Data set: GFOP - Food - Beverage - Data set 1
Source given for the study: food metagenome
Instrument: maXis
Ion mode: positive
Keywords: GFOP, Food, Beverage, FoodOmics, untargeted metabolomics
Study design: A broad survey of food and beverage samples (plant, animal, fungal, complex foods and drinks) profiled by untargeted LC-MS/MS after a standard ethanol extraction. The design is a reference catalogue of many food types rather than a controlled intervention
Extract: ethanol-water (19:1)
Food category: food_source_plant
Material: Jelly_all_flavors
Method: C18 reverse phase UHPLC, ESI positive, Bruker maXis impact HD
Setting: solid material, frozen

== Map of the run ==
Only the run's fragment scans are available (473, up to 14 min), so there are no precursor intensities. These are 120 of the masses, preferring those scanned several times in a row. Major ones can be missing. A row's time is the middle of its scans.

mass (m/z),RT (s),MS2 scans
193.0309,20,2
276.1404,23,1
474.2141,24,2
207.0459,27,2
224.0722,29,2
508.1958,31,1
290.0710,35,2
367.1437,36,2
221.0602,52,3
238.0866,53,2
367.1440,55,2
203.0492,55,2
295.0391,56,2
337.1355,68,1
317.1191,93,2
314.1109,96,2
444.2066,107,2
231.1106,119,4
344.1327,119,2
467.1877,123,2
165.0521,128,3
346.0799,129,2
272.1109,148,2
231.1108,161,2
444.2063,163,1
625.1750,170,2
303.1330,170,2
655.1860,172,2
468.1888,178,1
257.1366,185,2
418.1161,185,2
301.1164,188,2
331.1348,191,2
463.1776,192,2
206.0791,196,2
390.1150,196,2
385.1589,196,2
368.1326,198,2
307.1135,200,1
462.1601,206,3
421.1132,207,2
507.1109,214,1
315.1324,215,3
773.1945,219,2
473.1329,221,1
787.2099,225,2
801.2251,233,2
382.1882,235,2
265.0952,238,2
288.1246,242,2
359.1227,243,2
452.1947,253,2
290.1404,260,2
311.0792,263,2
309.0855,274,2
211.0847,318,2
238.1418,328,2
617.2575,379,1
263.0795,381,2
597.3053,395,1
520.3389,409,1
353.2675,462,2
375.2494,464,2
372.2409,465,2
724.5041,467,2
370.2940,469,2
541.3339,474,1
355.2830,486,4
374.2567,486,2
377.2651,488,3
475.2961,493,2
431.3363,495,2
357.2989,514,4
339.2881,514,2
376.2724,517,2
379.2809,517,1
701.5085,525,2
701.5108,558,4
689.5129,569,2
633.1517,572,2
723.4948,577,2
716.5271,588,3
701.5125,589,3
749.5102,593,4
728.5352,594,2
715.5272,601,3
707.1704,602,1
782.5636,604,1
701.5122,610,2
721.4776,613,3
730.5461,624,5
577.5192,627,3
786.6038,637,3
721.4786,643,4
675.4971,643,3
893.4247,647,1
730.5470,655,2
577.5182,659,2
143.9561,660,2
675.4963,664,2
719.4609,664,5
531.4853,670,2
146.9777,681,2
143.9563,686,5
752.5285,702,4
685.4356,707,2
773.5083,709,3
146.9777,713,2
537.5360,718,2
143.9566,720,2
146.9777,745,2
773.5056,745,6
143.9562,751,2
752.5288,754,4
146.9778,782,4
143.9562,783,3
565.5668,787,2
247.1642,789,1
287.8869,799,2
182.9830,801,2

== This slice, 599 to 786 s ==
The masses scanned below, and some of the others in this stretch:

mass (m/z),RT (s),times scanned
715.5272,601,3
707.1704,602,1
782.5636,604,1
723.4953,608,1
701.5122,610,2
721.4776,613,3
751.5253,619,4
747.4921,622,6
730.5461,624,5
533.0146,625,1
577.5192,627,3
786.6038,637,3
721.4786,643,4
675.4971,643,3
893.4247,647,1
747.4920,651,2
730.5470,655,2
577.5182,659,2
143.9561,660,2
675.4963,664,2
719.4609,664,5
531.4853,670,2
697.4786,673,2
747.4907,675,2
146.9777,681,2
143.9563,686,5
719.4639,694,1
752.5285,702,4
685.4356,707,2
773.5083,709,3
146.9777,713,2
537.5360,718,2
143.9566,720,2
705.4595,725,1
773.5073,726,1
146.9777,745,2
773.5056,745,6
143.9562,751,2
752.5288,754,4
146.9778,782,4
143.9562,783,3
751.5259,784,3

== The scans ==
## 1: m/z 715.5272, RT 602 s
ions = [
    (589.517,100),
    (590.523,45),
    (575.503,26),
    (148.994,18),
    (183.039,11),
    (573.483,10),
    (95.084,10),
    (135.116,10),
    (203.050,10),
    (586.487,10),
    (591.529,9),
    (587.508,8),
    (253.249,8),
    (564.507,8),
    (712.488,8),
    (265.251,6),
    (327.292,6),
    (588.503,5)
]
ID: Ion C40H76O8P+, likely [M+H]+ of C40H75O8P; structure open. Confidence 0.88. Likely class: Glycerophospholipids.
Annotated peaks:
  m/z 589.517 C38H69O4+
  m/z 587.508 C35H72O4P+
  m/z 575.503 C37H67O4+
  m/z 573.483 C37H65O4+
  m/z 265.251 C18H33O+
  m/z 253.249 C17H33O+
  m/z 183.039 C5H12O5P+
  m/z 135.116 C10H15+
  m/z 95.084 C7H11+

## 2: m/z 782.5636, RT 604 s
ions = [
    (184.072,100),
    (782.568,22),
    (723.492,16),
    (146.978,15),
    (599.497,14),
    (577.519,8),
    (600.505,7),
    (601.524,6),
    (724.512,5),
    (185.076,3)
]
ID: Ion formula C42H82NNaO8P+; adduct and structure open. Confidence 0.97.
Annotated peaks:
  m/z 782.568 C42H82NNaO8P+ (precursor)
  m/z 724.512 C39H76NNaO7P+ (loss of C3H6O)
  m/z 723.492 C39H73NaO8P+ (loss of C3H9N)
  m/z 577.519 C37H69O4+

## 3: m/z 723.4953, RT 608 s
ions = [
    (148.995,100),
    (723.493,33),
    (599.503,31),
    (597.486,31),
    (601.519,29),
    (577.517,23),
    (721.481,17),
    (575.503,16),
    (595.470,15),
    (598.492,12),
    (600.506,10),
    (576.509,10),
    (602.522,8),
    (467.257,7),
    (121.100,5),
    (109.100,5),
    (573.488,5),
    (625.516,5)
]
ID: Ion C41H72O8P+, likely [M+H]+ of C41H71O8P; structure open. A better scan would help confirm this. Confidence 0.86.
Annotated peaks:
  m/z 723.493 C41H72O8P+ (precursor)
  m/z 625.516 C41H69O4+ (loss of H3PO4)
  m/z 599.503 C39H67O4+
  m/z 597.486 C39H65O4+
  m/z 577.517 C37H69O4+
  m/z 575.503 C37H67O4+
  m/z 121.100 C9H13+
  m/z 109.100 C8H13+

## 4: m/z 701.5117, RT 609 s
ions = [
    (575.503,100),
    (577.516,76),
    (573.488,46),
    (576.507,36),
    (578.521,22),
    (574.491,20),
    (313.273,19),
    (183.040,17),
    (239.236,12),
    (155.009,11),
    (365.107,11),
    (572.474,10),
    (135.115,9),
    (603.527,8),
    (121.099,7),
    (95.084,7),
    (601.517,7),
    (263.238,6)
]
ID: [M+H]+ of C39H73O8P; a weak lead is CCCCCC=CCC=CCCCCCCCC(=O)OCC(COP(=O)(O)OCC)OC(=O)CCCCCCCCCCCCCCC or something close to it. Confidence 0.52. Likely class: Glycerophospholipids.
Annotated peaks:
  m/z 603.527 C39H71O4+ (loss of H3PO4)
  m/z 601.517 C39H69O4+
  m/z 577.516 C37H69O4+
  m/z 575.503 C37H67O4+
  m/z 313.273 C19H37O3+
  m/z 239.236 C16H31O+
  m/z 155.009 C3H8O5P+
  m/z 135.115 C10H15+
  m/z 121.099 C9H13+
  m/z 95.084 C7H11+

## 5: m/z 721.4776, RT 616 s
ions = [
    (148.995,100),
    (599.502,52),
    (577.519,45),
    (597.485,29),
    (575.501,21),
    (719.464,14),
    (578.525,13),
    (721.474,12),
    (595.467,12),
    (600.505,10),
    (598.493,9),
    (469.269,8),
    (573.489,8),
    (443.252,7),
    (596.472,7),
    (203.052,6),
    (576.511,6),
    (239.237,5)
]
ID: Ion formula probably C39H71NaO8P+. Confidence 0.58.
Ranked candidates for C39H71O8P [M+Na]+:
  CCC=CCC=CCC=CCCCCCCCC(=O)OC(COC(=O)CCCCCCCCCCCCCCC)COP(=O)(O)OCC, p=25%
  CCCC=CCC=CCCCCCCCC(=O)OC(COC(=O)CCCCCCCC=CCCCCCCCC)COP(=O)(O)OCC, p=10%
  CCCCC=CCCCCCCCC(=O)OCC(COP(=O)(O)OCC)OC(=O)CCCCCCCCCC=CCC=CCCCCC, p=8%
  CCCC=CCCCCCCCC(=O)OCC(COP(=O)(O)OCC)OC(=O)CCCCCCCCCC=CCC=CCCCCCC, p=3%
  other, p=54%
Annotated peaks:
  m/z 721.474 C39H71NaO8P+ (precursor)
  m/z 597.485 C37H66NaO4+
  m/z 577.519 C37H69O4+
  m/z 239.237 C16H31O+
  m/z 148.995 C2H7NaO4P+

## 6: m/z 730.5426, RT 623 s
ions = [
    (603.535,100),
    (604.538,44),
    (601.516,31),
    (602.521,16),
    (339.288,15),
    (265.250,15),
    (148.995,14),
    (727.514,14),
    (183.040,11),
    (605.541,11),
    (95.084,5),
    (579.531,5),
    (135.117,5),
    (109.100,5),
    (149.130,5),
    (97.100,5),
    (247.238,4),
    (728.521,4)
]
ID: Ion formula probably C40H77NO8P+. A better scan would help confirm this.

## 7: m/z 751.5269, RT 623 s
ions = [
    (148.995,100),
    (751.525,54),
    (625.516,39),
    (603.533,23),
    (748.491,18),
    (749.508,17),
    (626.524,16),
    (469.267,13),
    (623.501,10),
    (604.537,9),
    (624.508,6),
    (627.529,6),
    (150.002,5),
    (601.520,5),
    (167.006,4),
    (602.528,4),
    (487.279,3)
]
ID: Ion C41H77NaO8P+, likely [M+Na]+ of C41H77O8P; structure open. Confidence 0.98. Likely class: Glycerophospholipids.
Annotated peaks:
  m/z 751.525 C41H77NaO8P+ (precursor)
  m/z 623.501 C36H73NaO4P+
  m/z 603.533 C39H71O4+
  m/z 601.520 C36H74O4P+
  m/z 167.006 C2H9NaO5P+
  m/z 148.995 C2H7NaO4P+

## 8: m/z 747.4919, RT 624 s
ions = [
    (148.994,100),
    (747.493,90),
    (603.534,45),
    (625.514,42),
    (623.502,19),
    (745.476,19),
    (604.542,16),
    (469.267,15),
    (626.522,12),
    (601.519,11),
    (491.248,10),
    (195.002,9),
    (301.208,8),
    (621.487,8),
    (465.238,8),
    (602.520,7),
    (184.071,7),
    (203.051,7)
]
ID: Ion formula C41H73NaO8P+; adduct and structure open. Another ion of the same compound would help confirm this. Confidence 0.91.
Annotated peaks:
  m/z 747.493 C41H73NaO8P+ (precursor)
  m/z 625.514 C39H70NaO4+
  m/z 603.534 C39H71O4+
  m/z 601.519 C39H69O4+
  m/z 491.248 C25H41NaO6P+
  m/z 301.208 C18H30NaO2+

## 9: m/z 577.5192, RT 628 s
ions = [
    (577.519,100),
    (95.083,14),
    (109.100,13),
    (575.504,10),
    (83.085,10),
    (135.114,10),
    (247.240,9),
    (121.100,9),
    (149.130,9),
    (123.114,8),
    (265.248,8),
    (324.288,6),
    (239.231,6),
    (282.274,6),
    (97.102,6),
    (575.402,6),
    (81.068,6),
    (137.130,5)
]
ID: Ion formula C37H69O4+; adduct and structure open. Confidence 0.95.
Annotated peaks:
  m/z 577.519 C37H69O4+ (precursor)
  m/z 265.248 C18H33O+
  m/z 247.240 C18H31+
  m/z 149.130 C11H17+
  m/z 137.130 C10H17+
  m/z 135.114 C10H15+
  m/z 123.114 C9H15+
  m/z 121.100 C9H13+
  m/z 109.100 C8H13+
  m/z 95.083 C7H11+
  m/z 83.085 C6H11+
  m/z 81.068 C6H9+

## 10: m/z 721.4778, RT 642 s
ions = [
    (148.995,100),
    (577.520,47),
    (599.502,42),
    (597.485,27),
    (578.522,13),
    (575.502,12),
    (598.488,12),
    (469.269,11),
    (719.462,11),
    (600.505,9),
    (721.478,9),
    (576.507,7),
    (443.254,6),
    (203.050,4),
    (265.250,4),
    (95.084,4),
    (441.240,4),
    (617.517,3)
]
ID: Ion formula probably C39H71NaO8P+. Confidence 0.58.
Ranked candidates for C39H71O8P [M+Na]+:
  CCC=CCC=CCC=CCCCCCCCC(=O)OC(COC(=O)CCCCCCCCCCCCCCC)COP(=O)(O)OCC, p=25%
  CCCC=CCC=CCCCCCCCC(=O)OC(COC(=O)CCCCCCCC=CCCCCCCCC)COP(=O)(O)OCC, p=10%
  CCCCC=CCCCCCCCC(=O)OCC(COP(=O)(O)OCC)OC(=O)CCCCCCCCCC=CCC=CCCCCC, p=8%
  CCCC=CCCCCCCCC(=O)OCC(COP(=O)(O)OCC)OC(=O)CCCCCCCCCC=CCC=CCCCCCC, p=3%
  other, p=54%
Annotated peaks:
  m/z 721.478 C39H71NaO8P+ (precursor)
  m/z 597.485 C37H66NaO4+
  m/z 575.502 C37H67O4+
  m/z 148.995 C2H7NaO4P+

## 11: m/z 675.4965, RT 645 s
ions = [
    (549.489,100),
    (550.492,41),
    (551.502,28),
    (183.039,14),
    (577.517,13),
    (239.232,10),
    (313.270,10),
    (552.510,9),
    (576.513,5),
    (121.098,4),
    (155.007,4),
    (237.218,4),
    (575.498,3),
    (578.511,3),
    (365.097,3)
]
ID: Ion formula probably C37H72O8P+. Confidence 0.88.
Annotated peaks:
  m/z 577.517 C37H69O4+ (loss of H3PO4)
  m/z 551.502 C35H67O4+
  m/z 313.270 C19H37O3+
  m/z 239.232 C16H31O+
  m/z 183.039 C5H12O5P+

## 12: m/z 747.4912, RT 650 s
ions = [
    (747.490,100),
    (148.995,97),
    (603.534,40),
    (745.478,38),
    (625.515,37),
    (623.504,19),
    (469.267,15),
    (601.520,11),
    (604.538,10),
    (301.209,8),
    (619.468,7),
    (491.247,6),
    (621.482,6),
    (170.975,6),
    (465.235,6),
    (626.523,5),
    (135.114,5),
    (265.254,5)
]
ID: [M+Na]+ of C41H73O8P; a weak lead is CCC=CCC=CCC=CCCCCCC(=O)OC(COC(=O)CCCCCCCCCC=CCCCCCCCC)COP(=O)(O)OCC or something close to it. Another ion of the same compound would help confirm this. Confidence 0.52.
Annotated peaks:
  m/z 747.490 C41H73NaO8P+ (precursor)
  m/z 625.515 C39H70NaO4+
  m/z 603.534 C39H71O4+
  m/z 491.247 C25H41NaO6P+
  m/z 301.209 C18H30NaO2+
  m/z 148.995 C2H7NaO4P+

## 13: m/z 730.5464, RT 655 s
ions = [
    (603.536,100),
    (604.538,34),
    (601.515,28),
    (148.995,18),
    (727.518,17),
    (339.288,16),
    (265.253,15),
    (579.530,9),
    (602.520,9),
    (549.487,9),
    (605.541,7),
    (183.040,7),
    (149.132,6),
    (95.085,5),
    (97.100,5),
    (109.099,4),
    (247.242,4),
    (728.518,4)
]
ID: Formula candidates: C40H76NO10+ 0.10. Fragments with one fitting formula: 149.132 C11H17+, 95.085 C7H11+.

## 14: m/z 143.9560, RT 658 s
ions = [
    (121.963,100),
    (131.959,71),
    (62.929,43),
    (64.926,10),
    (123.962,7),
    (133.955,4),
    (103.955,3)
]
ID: Reads as inorganic or metal-containing ion. Confidence 0.80.

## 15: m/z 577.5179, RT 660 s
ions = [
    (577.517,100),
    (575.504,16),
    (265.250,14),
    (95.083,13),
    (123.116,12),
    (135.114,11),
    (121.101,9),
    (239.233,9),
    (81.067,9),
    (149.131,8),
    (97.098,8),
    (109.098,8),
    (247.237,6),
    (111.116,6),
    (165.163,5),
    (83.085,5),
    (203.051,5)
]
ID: Ion formula C37H69O4+; adduct and structure open. Confidence 0.99.
Annotated peaks:
  m/z 577.517 C37H69O4+ (precursor)
  m/z 265.250 C18H33O+
  m/z 247.237 C18H31+
  m/z 239.233 C16H31O+
  m/z 165.163 C12H21+
  m/z 149.131 C11H17+
  m/z 135.114 C10H15+
  m/z 123.116 C9H15+
  m/z 121.101 C9H13+
  m/z 111.116 C8H15+
  m/z 83.085 C6H11+

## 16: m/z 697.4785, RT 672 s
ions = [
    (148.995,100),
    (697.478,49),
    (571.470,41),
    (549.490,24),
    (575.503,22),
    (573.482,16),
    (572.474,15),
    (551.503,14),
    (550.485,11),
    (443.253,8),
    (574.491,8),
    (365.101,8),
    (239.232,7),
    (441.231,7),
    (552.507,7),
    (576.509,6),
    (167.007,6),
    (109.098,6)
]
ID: [M+Na]+ of C37H71O8P; probably CCCCCCC=CCCCCCCCC(=O)OC(COC(=O)CCCCCCCCCCCCCCC)COP(=O)(O)OCC or a near isomer. Confidence 0.90. Likely class: Glycerophospholipids.
Ranked candidates for C37H71O8P [M+Na]+:
  CCCCCCC=CCCCCCCCC(=O)OC(COC(=O)CCCCCCCCCCCCCCC)COP(=O)(O)OCC, p=23%
  CCCCCCCCC=CCCCCCCCC(=O)OC(COC(=O)CCCCCCCCCCCCC)COP(=O)(O)OCC, p=6%
  CCCCC=CCCCCCCCC(=O)OC(COC(=O)CCCCCCCCCCCCCCCCC)COP(=O)(O)OCC, p=5%
  CCCCCC=CCCCCCCCC(=O)OC(COC(=O)CCCCCCCCCCCCCCCC)COP(=O)(O)OCC, p=3%
  other, p=63%
Annotated peaks:
  m/z 697.478 C37H71NaO8P+ (precursor)
  m/z 573.482 C35H66NaO4+
  m/z 551.503 C35H67O4+
  m/z 441.231 C21H39NaO6P+
  m/z 239.232 C16H31O+
  m/z 167.007 C2H9NaO5P+
  m/z 148.995 C2H7NaO4P+

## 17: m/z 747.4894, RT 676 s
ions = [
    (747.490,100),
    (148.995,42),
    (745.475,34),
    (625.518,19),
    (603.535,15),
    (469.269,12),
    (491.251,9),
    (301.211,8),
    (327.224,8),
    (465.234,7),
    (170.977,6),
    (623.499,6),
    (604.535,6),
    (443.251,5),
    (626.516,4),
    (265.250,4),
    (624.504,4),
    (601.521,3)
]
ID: Ion C41H73NaO8P+, likely [M+Na]+ of C41H73O8P; structure open. Confidence 0.88. Likely class: Glycerophospholipids. A better scan would help confirm this.
Annotated peaks:
  m/z 747.490 C41H73NaO8P+ (precursor)
  m/z 623.499 C39H68NaO4+
  m/z 491.251 C25H41NaO6P+
  m/z 265.250 C18H33O+
  m/z 148.995 C2H7NaO4P+

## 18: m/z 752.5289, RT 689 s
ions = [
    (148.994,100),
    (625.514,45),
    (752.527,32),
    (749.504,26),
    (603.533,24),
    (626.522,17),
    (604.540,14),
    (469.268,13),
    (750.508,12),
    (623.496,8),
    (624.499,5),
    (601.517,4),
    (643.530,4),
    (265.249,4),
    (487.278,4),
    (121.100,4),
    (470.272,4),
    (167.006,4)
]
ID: Ion formula probably C41H77NaO8P+. The selected precursor is its M+1 isotope peak. Confidence 0.71.

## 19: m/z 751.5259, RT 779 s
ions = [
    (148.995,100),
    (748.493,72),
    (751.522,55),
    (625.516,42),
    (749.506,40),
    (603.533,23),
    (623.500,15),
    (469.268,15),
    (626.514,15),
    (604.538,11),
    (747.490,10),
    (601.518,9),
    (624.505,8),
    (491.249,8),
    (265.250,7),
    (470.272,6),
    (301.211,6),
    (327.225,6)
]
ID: Ion C41H77NaO8P+, likely [M+Na]+ of C41H77O8P; structure open. Confidence 0.97. Likely class: Glycerophospholipids.
Annotated peaks:
  m/z 751.522 C41H77NaO8P+ (precursor)
  m/z 603.533 C39H71O4+
  m/z 601.518 C39H69O4+
  m/z 148.995 C2H7NaO4P+

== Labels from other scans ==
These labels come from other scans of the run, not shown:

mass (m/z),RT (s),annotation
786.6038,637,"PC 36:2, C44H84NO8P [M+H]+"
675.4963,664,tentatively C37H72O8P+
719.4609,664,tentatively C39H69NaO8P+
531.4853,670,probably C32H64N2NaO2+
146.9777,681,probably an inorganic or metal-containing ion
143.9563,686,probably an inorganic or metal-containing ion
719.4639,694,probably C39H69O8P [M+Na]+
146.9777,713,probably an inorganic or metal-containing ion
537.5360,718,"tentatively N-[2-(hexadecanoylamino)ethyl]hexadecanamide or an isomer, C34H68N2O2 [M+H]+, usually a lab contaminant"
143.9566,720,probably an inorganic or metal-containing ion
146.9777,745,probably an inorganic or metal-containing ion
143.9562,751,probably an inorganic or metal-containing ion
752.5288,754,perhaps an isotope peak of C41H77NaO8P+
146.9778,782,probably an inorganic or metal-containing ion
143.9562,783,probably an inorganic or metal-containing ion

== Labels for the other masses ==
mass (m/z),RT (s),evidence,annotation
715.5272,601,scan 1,probably C40H75O8P [M+H]+
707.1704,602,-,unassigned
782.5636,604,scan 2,C42H82NNaO8P+
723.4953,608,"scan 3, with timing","probably C41H71O8P [M+H]+, though it may just be [M+Na]+ of the molecule that gives 701.5122 (C39H73O8P)"
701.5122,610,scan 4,"tentatively CCCCCC=CCC=CCCCCCCCC(=O)OCC(COP(=O)(O)OCC)OC(=O)CCCCCCCCCCCCCCC or an isomer, C39H73O8P [M+H]+"
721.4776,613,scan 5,tentatively C39H71NaO8P+
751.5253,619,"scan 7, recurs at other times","probably C41H77O8P [M+Na]+ (perhaps background, or a peak's tail)"
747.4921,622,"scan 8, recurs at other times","probably C41H73NaO8P+ (perhaps background, or a peak's tail)"
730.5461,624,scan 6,tentatively C40H77NO8P+
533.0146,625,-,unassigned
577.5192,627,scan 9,C37H69O4+
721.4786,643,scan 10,tentatively C39H71NaO8P+
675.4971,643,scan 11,tentatively C37H72O8P+
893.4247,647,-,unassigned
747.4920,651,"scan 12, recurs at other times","tentatively CCC=CCC=CCC=CCCCCCC(=O)OC(COC(=O)CCCCCCCCCC=CCCCCCCCC)COP(=O)(O)OCC or an isomer, C41H73O8P [M+Na]+ (perhaps background, or a peak's tail)"
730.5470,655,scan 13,unassigned
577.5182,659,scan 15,C37H69O4+
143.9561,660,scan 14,probably an inorganic or metal-containing ion
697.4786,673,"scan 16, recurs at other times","likely CCCCCCC=CCCCCCCCC(=O)OC(COC(=O)CCCCCCCCCCCCCCC)COP(=O)(O)OCC or an isomer, C37H71O8P [M+Na]+ (perhaps background, or a peak's tail)"
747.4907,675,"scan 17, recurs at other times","probably C41H73O8P [M+Na]+ (perhaps background, or a peak's tail)"
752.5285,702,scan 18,perhaps an isotope peak of C41H77NaO8P+
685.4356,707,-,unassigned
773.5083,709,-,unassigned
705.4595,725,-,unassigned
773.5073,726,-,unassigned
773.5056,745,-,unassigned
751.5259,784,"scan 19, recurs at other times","probably C41H77O8P [M+Na]+ (perhaps background, or a peak's tail)"